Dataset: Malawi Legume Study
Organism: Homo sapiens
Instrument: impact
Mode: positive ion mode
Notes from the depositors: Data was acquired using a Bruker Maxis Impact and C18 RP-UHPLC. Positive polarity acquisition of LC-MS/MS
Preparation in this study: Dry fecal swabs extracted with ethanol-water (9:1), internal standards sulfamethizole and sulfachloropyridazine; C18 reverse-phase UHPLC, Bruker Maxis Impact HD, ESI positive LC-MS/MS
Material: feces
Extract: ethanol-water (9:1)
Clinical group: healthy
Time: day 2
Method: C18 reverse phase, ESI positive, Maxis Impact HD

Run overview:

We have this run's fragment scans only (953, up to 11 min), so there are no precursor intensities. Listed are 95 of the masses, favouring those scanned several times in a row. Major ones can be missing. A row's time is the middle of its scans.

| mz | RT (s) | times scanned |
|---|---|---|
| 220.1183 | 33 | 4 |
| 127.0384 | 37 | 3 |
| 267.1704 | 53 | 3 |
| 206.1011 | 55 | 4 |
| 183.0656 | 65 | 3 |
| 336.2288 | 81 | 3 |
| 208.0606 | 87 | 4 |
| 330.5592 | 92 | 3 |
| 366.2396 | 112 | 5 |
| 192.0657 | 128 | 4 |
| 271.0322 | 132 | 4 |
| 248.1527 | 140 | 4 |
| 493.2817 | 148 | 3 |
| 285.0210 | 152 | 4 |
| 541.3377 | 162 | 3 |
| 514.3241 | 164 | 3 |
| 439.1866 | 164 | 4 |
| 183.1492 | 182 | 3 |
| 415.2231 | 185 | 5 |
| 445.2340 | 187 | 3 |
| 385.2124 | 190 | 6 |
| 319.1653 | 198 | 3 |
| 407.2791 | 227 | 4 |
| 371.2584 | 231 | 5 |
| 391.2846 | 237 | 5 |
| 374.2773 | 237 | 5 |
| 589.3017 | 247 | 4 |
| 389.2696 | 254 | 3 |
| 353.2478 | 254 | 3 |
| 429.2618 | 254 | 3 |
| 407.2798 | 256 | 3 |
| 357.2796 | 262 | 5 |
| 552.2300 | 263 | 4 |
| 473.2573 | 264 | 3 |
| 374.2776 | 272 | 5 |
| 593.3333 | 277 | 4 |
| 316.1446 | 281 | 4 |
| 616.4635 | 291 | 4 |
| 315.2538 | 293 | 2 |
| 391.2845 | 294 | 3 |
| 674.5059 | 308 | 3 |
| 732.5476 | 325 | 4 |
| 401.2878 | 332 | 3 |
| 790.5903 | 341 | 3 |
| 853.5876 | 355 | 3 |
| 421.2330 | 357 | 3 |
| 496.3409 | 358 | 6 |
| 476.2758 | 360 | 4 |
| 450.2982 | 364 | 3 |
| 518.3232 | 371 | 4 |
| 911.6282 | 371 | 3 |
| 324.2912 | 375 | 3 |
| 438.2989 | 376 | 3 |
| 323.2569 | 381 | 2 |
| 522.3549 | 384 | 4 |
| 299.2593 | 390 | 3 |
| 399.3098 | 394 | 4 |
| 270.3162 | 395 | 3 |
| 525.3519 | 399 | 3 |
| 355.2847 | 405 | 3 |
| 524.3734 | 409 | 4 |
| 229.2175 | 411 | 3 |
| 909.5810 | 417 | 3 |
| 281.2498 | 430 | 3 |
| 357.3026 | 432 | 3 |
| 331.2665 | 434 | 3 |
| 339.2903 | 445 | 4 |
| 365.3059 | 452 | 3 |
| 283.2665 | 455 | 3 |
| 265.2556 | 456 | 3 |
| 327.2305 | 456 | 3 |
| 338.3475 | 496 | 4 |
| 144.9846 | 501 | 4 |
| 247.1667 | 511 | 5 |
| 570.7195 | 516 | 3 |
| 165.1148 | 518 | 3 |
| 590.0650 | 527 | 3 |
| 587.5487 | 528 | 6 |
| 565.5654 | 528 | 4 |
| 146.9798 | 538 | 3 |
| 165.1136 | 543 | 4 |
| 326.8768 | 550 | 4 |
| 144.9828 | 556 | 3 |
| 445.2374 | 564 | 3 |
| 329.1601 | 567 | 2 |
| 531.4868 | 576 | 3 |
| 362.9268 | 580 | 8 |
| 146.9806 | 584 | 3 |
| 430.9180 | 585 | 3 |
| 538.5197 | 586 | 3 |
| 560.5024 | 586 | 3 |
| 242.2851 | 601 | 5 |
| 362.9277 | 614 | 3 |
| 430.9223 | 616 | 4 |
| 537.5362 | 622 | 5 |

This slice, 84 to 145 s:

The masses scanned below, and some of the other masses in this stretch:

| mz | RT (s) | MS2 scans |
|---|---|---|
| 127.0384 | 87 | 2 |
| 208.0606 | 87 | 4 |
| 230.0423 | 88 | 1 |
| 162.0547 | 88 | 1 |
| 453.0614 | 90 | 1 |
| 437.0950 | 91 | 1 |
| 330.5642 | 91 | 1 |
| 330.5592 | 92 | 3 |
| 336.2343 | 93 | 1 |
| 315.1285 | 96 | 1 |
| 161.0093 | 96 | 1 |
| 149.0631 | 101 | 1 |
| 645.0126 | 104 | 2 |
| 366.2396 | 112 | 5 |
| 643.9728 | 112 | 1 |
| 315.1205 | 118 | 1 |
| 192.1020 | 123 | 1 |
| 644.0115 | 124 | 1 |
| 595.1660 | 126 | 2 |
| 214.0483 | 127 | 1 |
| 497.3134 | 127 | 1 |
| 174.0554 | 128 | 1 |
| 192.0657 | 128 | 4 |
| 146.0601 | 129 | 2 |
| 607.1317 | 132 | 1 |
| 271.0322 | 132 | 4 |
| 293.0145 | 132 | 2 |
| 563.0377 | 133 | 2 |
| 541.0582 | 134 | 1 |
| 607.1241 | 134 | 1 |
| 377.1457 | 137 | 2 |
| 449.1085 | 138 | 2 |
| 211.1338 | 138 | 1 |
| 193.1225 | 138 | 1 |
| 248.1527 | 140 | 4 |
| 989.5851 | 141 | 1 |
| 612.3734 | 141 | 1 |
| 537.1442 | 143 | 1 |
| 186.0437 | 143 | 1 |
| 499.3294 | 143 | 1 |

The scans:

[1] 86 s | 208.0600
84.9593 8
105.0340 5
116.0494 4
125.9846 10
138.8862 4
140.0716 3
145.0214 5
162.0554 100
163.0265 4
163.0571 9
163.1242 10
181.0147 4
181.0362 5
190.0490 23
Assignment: Ion C10H10NO4+, likely [M+H]+ of C10H9NO4; structure open. Estimated probability 0.93.
Ranked candidates for C10H9NO4 [M+H]+: 2-(6-hydroxy-2-oxo-1,3-dihydroindol-3-yl)acetic acid, O=C(O)CC1C(=O)Nc2cc(O)ccc21 (0.08); 2-(7-hydroxy-2-oxo-1,3-dihydroindol-3-yl)acetic acid, O=C(O)CC1C(=O)Nc2c(O)cccc21 (0.07); 2-(5-hydroxy-2-oxo-1,3-dihydroindol-3-yl)acetic acid, O=C(O)CC1C(=O)Nc2ccc(O)cc21 (in silico) (0.05); not listed (0.80)
Peak formulas, by exact mass: 105.0340 = C7H5O+; 116.0494 = C8H6N+ (loss of C2H4O4); 162.0554 = C9H8NO2+ (loss of CH2O2); 190.0490 = C10H8NO3+ (loss of H2O)

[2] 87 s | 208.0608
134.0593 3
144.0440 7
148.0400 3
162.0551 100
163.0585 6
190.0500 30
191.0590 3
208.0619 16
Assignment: Ion formula C10H10NO4+; adduct and structure open. Estimated probability 1.00.
Peak formulas, by exact mass: 144.0440 = C9H6NO+ (loss of CH2O2 + H2O); 162.0551 = C9H8NO2+ (loss of CH2O2); 190.0500 = C10H8NO3+ (loss of H2O); 208.0619 = precursor

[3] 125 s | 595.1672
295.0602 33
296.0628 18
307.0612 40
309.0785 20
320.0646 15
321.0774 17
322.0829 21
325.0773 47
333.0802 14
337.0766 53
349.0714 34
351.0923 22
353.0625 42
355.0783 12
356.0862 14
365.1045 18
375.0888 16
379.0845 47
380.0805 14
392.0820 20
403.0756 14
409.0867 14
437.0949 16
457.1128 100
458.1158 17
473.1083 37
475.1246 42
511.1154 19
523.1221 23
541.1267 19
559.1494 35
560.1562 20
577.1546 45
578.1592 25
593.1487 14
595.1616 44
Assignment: Formula C27H30O15, ion [M+H]+. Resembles Vicenin 2 (O=c1cc(-c2ccc(O)cc2)oc2c(C3OC(CO)C(O)C(O)C3O)c(O)c(C3OC(CO)C(O)C(O)C3O)c(O)c12) but not peak for peak; possibly an isomer. The spectrum does not separate it from 5,7-dihydroxy-3-(4-hydroxyphenyl)-6,8-bis[3,4,5-trihydroxy-6-(hydroxymethyl)oxan-2-yl]chromen-4-one (O=c1c(-c2ccc(O)cc2)coc2c(C3OC(CO)C(O)C(O)C3O)c(O)c(C3OC(CO)C(O)C(O)C3O)c(O)c12). Compound class: Phenylpropanoids and polyketides / Flavonoids.
Peak formulas, by exact mass: 295.0602 = C17H11O5+; 307.0612 = C18H11O5+; 321.0774 = C19H13O5+; 325.0773 = C11H17O11+; 337.0766 = C12H17O11+; 365.1045 = C21H17O6+; 379.0845 = C14H19O12+; 457.1128 = C23H21O10+; 475.1246 = C23H23O11+; 523.1221 = C27H23O11+; 559.1494 = C27H27O13+ (loss of 2 H2O); 577.1546 = C27H29O14+ (loss of H2O); 595.1616 = precursor

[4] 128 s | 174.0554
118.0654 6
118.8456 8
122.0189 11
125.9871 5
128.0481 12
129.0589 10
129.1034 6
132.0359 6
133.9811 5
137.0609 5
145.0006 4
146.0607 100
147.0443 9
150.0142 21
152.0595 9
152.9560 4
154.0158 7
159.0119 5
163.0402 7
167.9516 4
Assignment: Ion formula C10H8NO2+; adduct and structure open. A better scan would help confirm this. Estimated probability 0.91.
Ranked candidates: (2-oxo-2,3-dihydro-1H-indol-3-yl)acetic acid, O=C(O)CC1C(O)=Nc2ccccc21 as [M+H-H2O]+ (0.21); N-Phenylmaleimide, O=C1C=CC(=O)N1c1ccccc1 as [M+H]+ (0.03); not listed (0.76)
Peak formulas, by exact mass: 118.0654 = C8H8N+ (loss of C2O2); 146.0607 = C9H8NO+ (loss of CO); 147.0443 = C9H7O2+ (loss of HCN)

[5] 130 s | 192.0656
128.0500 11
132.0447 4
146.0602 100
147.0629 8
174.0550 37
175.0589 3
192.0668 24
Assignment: [M+H]+ of C10H9NO3, probably (2-oxo-2,3-dihydro-1H-indol-3-yl)acetic acid, O=C(O)CC1C(O)=Nc2ccccc21. Estimated probability 0.78. Likely class: Indoles and derivatives.
Ranked candidates for C10H9NO3 [M+H]+: (2-oxo-2,3-dihydro-1H-indol-3-yl)acetic acid, O=C(O)CC1C(O)=Nc2ccccc21 (0.78); 4-hydroxy-1,2-dihydroquinoline-2-carboxylic acid, O=C(O)C1C=C(O)c2ccccc2N1 (0.03); not listed (0.19)
Peak formulas, by exact mass: 128.0500 = C9H6N+ (loss of CH2O2 + H2O); 146.0602 = C9H8NO+ (loss of CH2O2); 174.0550 = C10H8NO2+ (loss of H2O); 192.0668 = precursor

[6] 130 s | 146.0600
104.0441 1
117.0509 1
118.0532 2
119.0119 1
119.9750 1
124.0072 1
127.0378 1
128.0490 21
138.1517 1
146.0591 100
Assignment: Ion formula C9H8NO+; adduct and structure open. Possibly formed in the source. Estimated probability 1.00.
Peak formulas, by exact mass: 128.0490 = C9H6N+ (loss of H2O); 146.0591 = precursor

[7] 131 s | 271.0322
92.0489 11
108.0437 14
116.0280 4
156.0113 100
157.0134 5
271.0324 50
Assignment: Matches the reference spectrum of sulfamethizole. Formula C9H10N4O2S2, ion [M+H]+, structure Cc1nnc(NS(=O)(=O)c2ccc(N)cc2)s1. Class: Benzenoids > Benzene and substituted derivatives.
Peak formulas, by exact mass: 92.0489 = C6H6N+ from *c1ccc(N)cc1; 108.0437 = C6H6NO+; 116.0280 = C3H6N3S+; 156.0113 = C6H6NO2S+ from *S(=O)(=O)c1ccc(N)cc1; 271.0324 = precursor

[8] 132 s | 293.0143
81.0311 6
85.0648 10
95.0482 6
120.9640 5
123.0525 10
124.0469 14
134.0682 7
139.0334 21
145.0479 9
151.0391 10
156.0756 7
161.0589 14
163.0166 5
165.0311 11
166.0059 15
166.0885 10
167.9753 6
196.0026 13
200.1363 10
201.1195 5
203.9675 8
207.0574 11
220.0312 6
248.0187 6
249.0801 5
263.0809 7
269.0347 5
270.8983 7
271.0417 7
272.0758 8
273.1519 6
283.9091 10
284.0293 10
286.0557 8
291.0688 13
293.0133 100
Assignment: Appears at about the same time as scan 7, and together they fit one molecule, C9H10N4O2S2, as [M+H]+ there and [M+Na]+ here. That would make the ion C9H10N4NaO2S2+.

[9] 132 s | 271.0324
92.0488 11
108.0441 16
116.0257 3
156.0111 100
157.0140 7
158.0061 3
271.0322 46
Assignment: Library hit: sulfamethizole; C9H10N4O2S2; [M+H]+; Cc1nnc(NS(=O)(=O)c2ccc(N)cc2)s1. Belongs to Benzene and substituted derivatives.
Peak formulas, by exact mass: 92.0488 = C6H6N+ from *c1ccc(N)cc1; 108.0441 = C6H6NO+; 156.0111 = C6H6NO2S+ from *S(=O)(=O)c1ccc(N)cc1; 271.0322 = precursor

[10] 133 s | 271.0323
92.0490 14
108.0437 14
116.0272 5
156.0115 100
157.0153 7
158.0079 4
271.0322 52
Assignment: sulfamethizole, C9H10N4O2S2, [M+H]+, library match (level 2). SMILES s1c(C)nnc1NS(=O)(=O)c1ccc(N)cc1. (Benzenoids / Benzene and substituted derivatives).
Peak formulas, by exact mass: 92.0490 = C6H6N+ from *c1ccc(N)cc1; 108.0437 = C6H6NO+; 116.0272 = C3H6N3S+; 156.0115 = C6H6NO2S+ from *S(=O)(=O)c1ccc(N)cc1; 271.0322 = precursor

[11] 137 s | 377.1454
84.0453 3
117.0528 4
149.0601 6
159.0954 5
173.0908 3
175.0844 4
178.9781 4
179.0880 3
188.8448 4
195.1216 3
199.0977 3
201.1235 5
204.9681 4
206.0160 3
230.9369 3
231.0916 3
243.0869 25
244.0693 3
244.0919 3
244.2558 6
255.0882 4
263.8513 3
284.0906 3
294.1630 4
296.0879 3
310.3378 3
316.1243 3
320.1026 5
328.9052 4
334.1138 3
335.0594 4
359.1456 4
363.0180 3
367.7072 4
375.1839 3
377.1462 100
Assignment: [M+H]+ of C17H20N4O6; best candidate, uncertain: Riboflavin, Cc1cc2nc3c(=O)[nH]c(=O)nc-3n(CC(O)C(O)C(O)CO)c2cc1C.

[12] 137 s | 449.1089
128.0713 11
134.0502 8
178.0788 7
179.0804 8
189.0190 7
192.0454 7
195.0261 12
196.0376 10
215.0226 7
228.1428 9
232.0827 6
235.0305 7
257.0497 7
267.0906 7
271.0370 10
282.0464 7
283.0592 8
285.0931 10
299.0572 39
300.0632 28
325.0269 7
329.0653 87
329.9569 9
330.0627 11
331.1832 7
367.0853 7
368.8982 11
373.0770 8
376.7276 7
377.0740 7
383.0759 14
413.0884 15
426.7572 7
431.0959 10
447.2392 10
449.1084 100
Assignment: Ion formula C21H21O11+; adduct and structure open. Estimated probability 0.99.
Peak formulas, by exact mass: 257.0497 = C7H13O10+; 283.0592 = C16H11O5+; 285.0931 = C20H13O2+; 299.0572 = C16H11O6+; 329.0653 = C17H13O7+; 373.0770 = C15H17O11+ (loss of C6H4); 383.0759 = C20H15O8+; 413.0884 = C21H17O9+ (loss of 2 H2O); 431.0959 = C21H19O10+ (loss of H2O); 449.1084 = precursor

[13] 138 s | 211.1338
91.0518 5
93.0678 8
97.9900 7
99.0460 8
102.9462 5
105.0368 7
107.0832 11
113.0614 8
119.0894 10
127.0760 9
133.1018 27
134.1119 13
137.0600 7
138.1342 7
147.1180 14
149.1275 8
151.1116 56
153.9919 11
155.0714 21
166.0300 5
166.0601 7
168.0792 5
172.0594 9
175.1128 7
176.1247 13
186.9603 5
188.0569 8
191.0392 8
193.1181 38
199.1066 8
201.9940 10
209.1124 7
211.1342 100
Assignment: Ion C12H19O3+, likely [M+H]+ of C12H18O3; structure open.

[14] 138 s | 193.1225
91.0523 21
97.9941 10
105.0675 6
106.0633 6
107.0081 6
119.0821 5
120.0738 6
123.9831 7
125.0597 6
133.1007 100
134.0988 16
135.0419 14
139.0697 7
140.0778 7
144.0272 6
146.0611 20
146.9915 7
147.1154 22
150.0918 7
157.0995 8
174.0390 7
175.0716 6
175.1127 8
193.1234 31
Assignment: Elutes with scan 13, and together they fit one molecule, C12H18O3, as [M+H]+ there and [M+H-H2O]+ here. So this ion is probably C12H17O2+.
Ranked candidates for C12H16O2 [M+H]+: Dimethylbenzylcarbinyl acetate, CC(=O)OC(C)(C)Cc1ccccc1 (0.28); 8-hydroxy-9-methylidenetricyclo[6.2.1.01,5]undecan-3-one, C=C1CC23CC(=O)CC2CCC1(O)C3 (0.03); not listed (0.69)
Peak formulas, by exact mass: 125.0597 = C7H9O2+ (loss of C5H8); 133.1007 = C10H13+ (loss of C2H4O2); 175.1127 = C12H15O+ (loss of H2O); 193.1234 = precursor

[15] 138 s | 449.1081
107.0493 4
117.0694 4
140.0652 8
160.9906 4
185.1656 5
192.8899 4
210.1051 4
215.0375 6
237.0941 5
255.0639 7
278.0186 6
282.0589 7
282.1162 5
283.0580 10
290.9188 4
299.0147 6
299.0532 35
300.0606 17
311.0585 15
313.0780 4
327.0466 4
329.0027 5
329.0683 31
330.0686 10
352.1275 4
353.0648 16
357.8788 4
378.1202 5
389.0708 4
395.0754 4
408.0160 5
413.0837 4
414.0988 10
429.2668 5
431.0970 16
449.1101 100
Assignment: Ion formula C21H21O11+; adduct and structure open. Estimated probability 1.00.
Peak formulas, by exact mass: 107.0493 = C7H7O+; 117.0694 = C9H9+; 255.0639 = C15H11O4+; 283.0580 = C16H11O5+; 299.0532 = C16H11O6+; 311.0585 = C10H15O11+; 329.0683 = C17H13O7+; 353.0648 = C19H13O7+; 395.0754 = C21H15O8+ (loss of 3 H2O); 413.0837 = C21H17O9+ (loss of 2 H2O); 431.0970 = C21H19O10+ (loss of H2O); 449.1101 = precursor

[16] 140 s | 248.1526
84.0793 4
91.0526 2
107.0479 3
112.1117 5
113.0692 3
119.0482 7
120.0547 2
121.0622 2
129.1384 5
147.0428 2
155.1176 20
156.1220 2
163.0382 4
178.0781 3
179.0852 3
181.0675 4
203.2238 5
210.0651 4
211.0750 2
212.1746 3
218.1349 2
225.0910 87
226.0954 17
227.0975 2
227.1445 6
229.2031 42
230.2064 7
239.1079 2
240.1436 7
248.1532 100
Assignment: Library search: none. Formula: undetermined. By mass alone: 129.1384 C7H17N2+, 112.1117 C7H14N+.

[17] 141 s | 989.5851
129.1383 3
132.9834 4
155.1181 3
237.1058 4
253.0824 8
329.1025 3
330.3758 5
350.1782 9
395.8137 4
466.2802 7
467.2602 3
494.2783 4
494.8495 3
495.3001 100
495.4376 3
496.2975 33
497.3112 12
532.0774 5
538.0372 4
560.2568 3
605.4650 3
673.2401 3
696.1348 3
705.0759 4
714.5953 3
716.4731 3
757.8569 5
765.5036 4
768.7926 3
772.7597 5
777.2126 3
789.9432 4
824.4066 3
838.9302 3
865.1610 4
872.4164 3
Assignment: Ion formula probably C56H77N8O8+. This ion alone may not settle the call. Estimated probability 0.62.
Peak formulas, by exact mass: 350.1782 = C11H24N7O6+

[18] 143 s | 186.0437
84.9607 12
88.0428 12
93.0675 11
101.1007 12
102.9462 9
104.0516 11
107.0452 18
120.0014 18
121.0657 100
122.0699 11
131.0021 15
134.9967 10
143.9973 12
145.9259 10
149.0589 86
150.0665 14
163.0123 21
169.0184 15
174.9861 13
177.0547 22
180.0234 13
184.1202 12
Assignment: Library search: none. Formula: undetermined. Mass differences fit HCl to 150.0665, C3H6 to 143.9973. By mass alone: 121.0657 C8H9O+.

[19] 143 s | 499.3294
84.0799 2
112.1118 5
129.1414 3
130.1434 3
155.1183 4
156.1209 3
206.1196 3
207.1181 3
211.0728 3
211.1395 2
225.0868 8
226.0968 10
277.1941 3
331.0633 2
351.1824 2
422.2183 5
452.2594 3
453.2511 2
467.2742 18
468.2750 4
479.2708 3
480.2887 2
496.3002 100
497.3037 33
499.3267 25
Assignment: Ion formula probably C28H43N4O4+. A better scan would help confirm this.

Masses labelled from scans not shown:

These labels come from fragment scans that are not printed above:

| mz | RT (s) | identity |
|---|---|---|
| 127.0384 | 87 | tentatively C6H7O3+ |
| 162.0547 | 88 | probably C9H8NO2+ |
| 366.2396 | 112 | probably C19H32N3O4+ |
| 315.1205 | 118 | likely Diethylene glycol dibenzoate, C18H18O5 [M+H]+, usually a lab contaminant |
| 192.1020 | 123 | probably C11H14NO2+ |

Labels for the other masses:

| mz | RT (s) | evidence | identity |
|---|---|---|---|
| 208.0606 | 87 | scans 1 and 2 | probably C10H9NO4 [M+H]+ |
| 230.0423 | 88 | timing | probably [M+Na]+ of the molecule that gives 208.0606 (C10H9NO4) |
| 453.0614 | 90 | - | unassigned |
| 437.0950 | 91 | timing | probably [2M+Na]+ of the molecule that gives 208.0606 (C10H9NO4) |
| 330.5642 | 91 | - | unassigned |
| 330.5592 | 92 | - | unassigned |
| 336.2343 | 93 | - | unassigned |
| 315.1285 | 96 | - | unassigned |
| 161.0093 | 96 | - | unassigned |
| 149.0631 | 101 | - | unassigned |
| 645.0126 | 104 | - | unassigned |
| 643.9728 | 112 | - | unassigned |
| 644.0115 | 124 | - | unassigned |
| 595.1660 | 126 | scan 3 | tentatively Vicenin 2 or an isomer, C27H30O15 [M+H]+ |
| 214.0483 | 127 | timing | probably [M+Na]+ of the molecule that gives 192.0657 (likely (2-oxo-2,3-dihydro-1H-indol-3-yl)acetic acid) |
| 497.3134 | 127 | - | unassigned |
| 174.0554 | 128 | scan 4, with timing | probably [M+H-H2O]+ of the molecule that gives 192.0657 (likely (2-oxo-2,3-dihydro-1H-indol-3-yl)acetic acid) |
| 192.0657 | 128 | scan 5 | likely (2-oxo-2,3-dihydro-1H-indol-3-yl)acetic acid, C10H9NO3 [M+H]+ |
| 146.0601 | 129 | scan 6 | C9H8NO+ |
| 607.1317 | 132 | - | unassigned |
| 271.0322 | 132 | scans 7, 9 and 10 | putatively sulfamethizole, C9H10N4O2S2 [M+H]+, often an added standard |
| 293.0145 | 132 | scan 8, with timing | probably [M+Na]+ of the molecule that gives 271.0322 (putatively sulfamethizole), often an added standard |
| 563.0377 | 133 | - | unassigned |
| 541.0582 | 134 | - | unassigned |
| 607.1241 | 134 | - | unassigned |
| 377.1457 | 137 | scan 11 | tentatively Riboflavin, C17H20N4O6 [M+H]+ |
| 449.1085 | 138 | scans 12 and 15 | C21H21O11+ |
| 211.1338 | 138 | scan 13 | probably C12H18O3 [M+H]+ |
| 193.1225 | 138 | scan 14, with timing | probably [M+H-H2O]+ of the molecule that gives 211.1338 (C12H18O3) |
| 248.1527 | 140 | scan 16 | unassigned |
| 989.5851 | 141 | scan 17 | tentatively C56H77N8O8+ |
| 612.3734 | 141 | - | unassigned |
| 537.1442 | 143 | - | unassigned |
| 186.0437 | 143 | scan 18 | unassigned |
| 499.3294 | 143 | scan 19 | tentatively C28H43N4O4+ |

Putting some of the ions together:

- At 87 s, 3 masses probably come from one molecule, C10H9NO4: 208.0606 [M+H]+, 230.0423 [M+Na]+ and 437.0950 [2M+Na]+.
- At 128 s, 3 masses probably come from one molecule, likely (2-oxo-2,3-dihydro-1H-indol-3-yl)acetic acid (C10H9NO3): 192.0657 [M+H]+, 214.0483 [M+Na]+ and 174.0554 [M+H-H2O]+.
- At 132 s, 2 masses probably come from one molecule, putatively sulfamethizole (C9H10N4O2S2), often an added standard: 271.0322 [M+H]+ and 293.0145 [M+Na]+.
- At 138 s, 2 masses probably come from one molecule, C12H18O3: 211.1338 [M+H]+ and 193.1225 [M+H-H2O]+.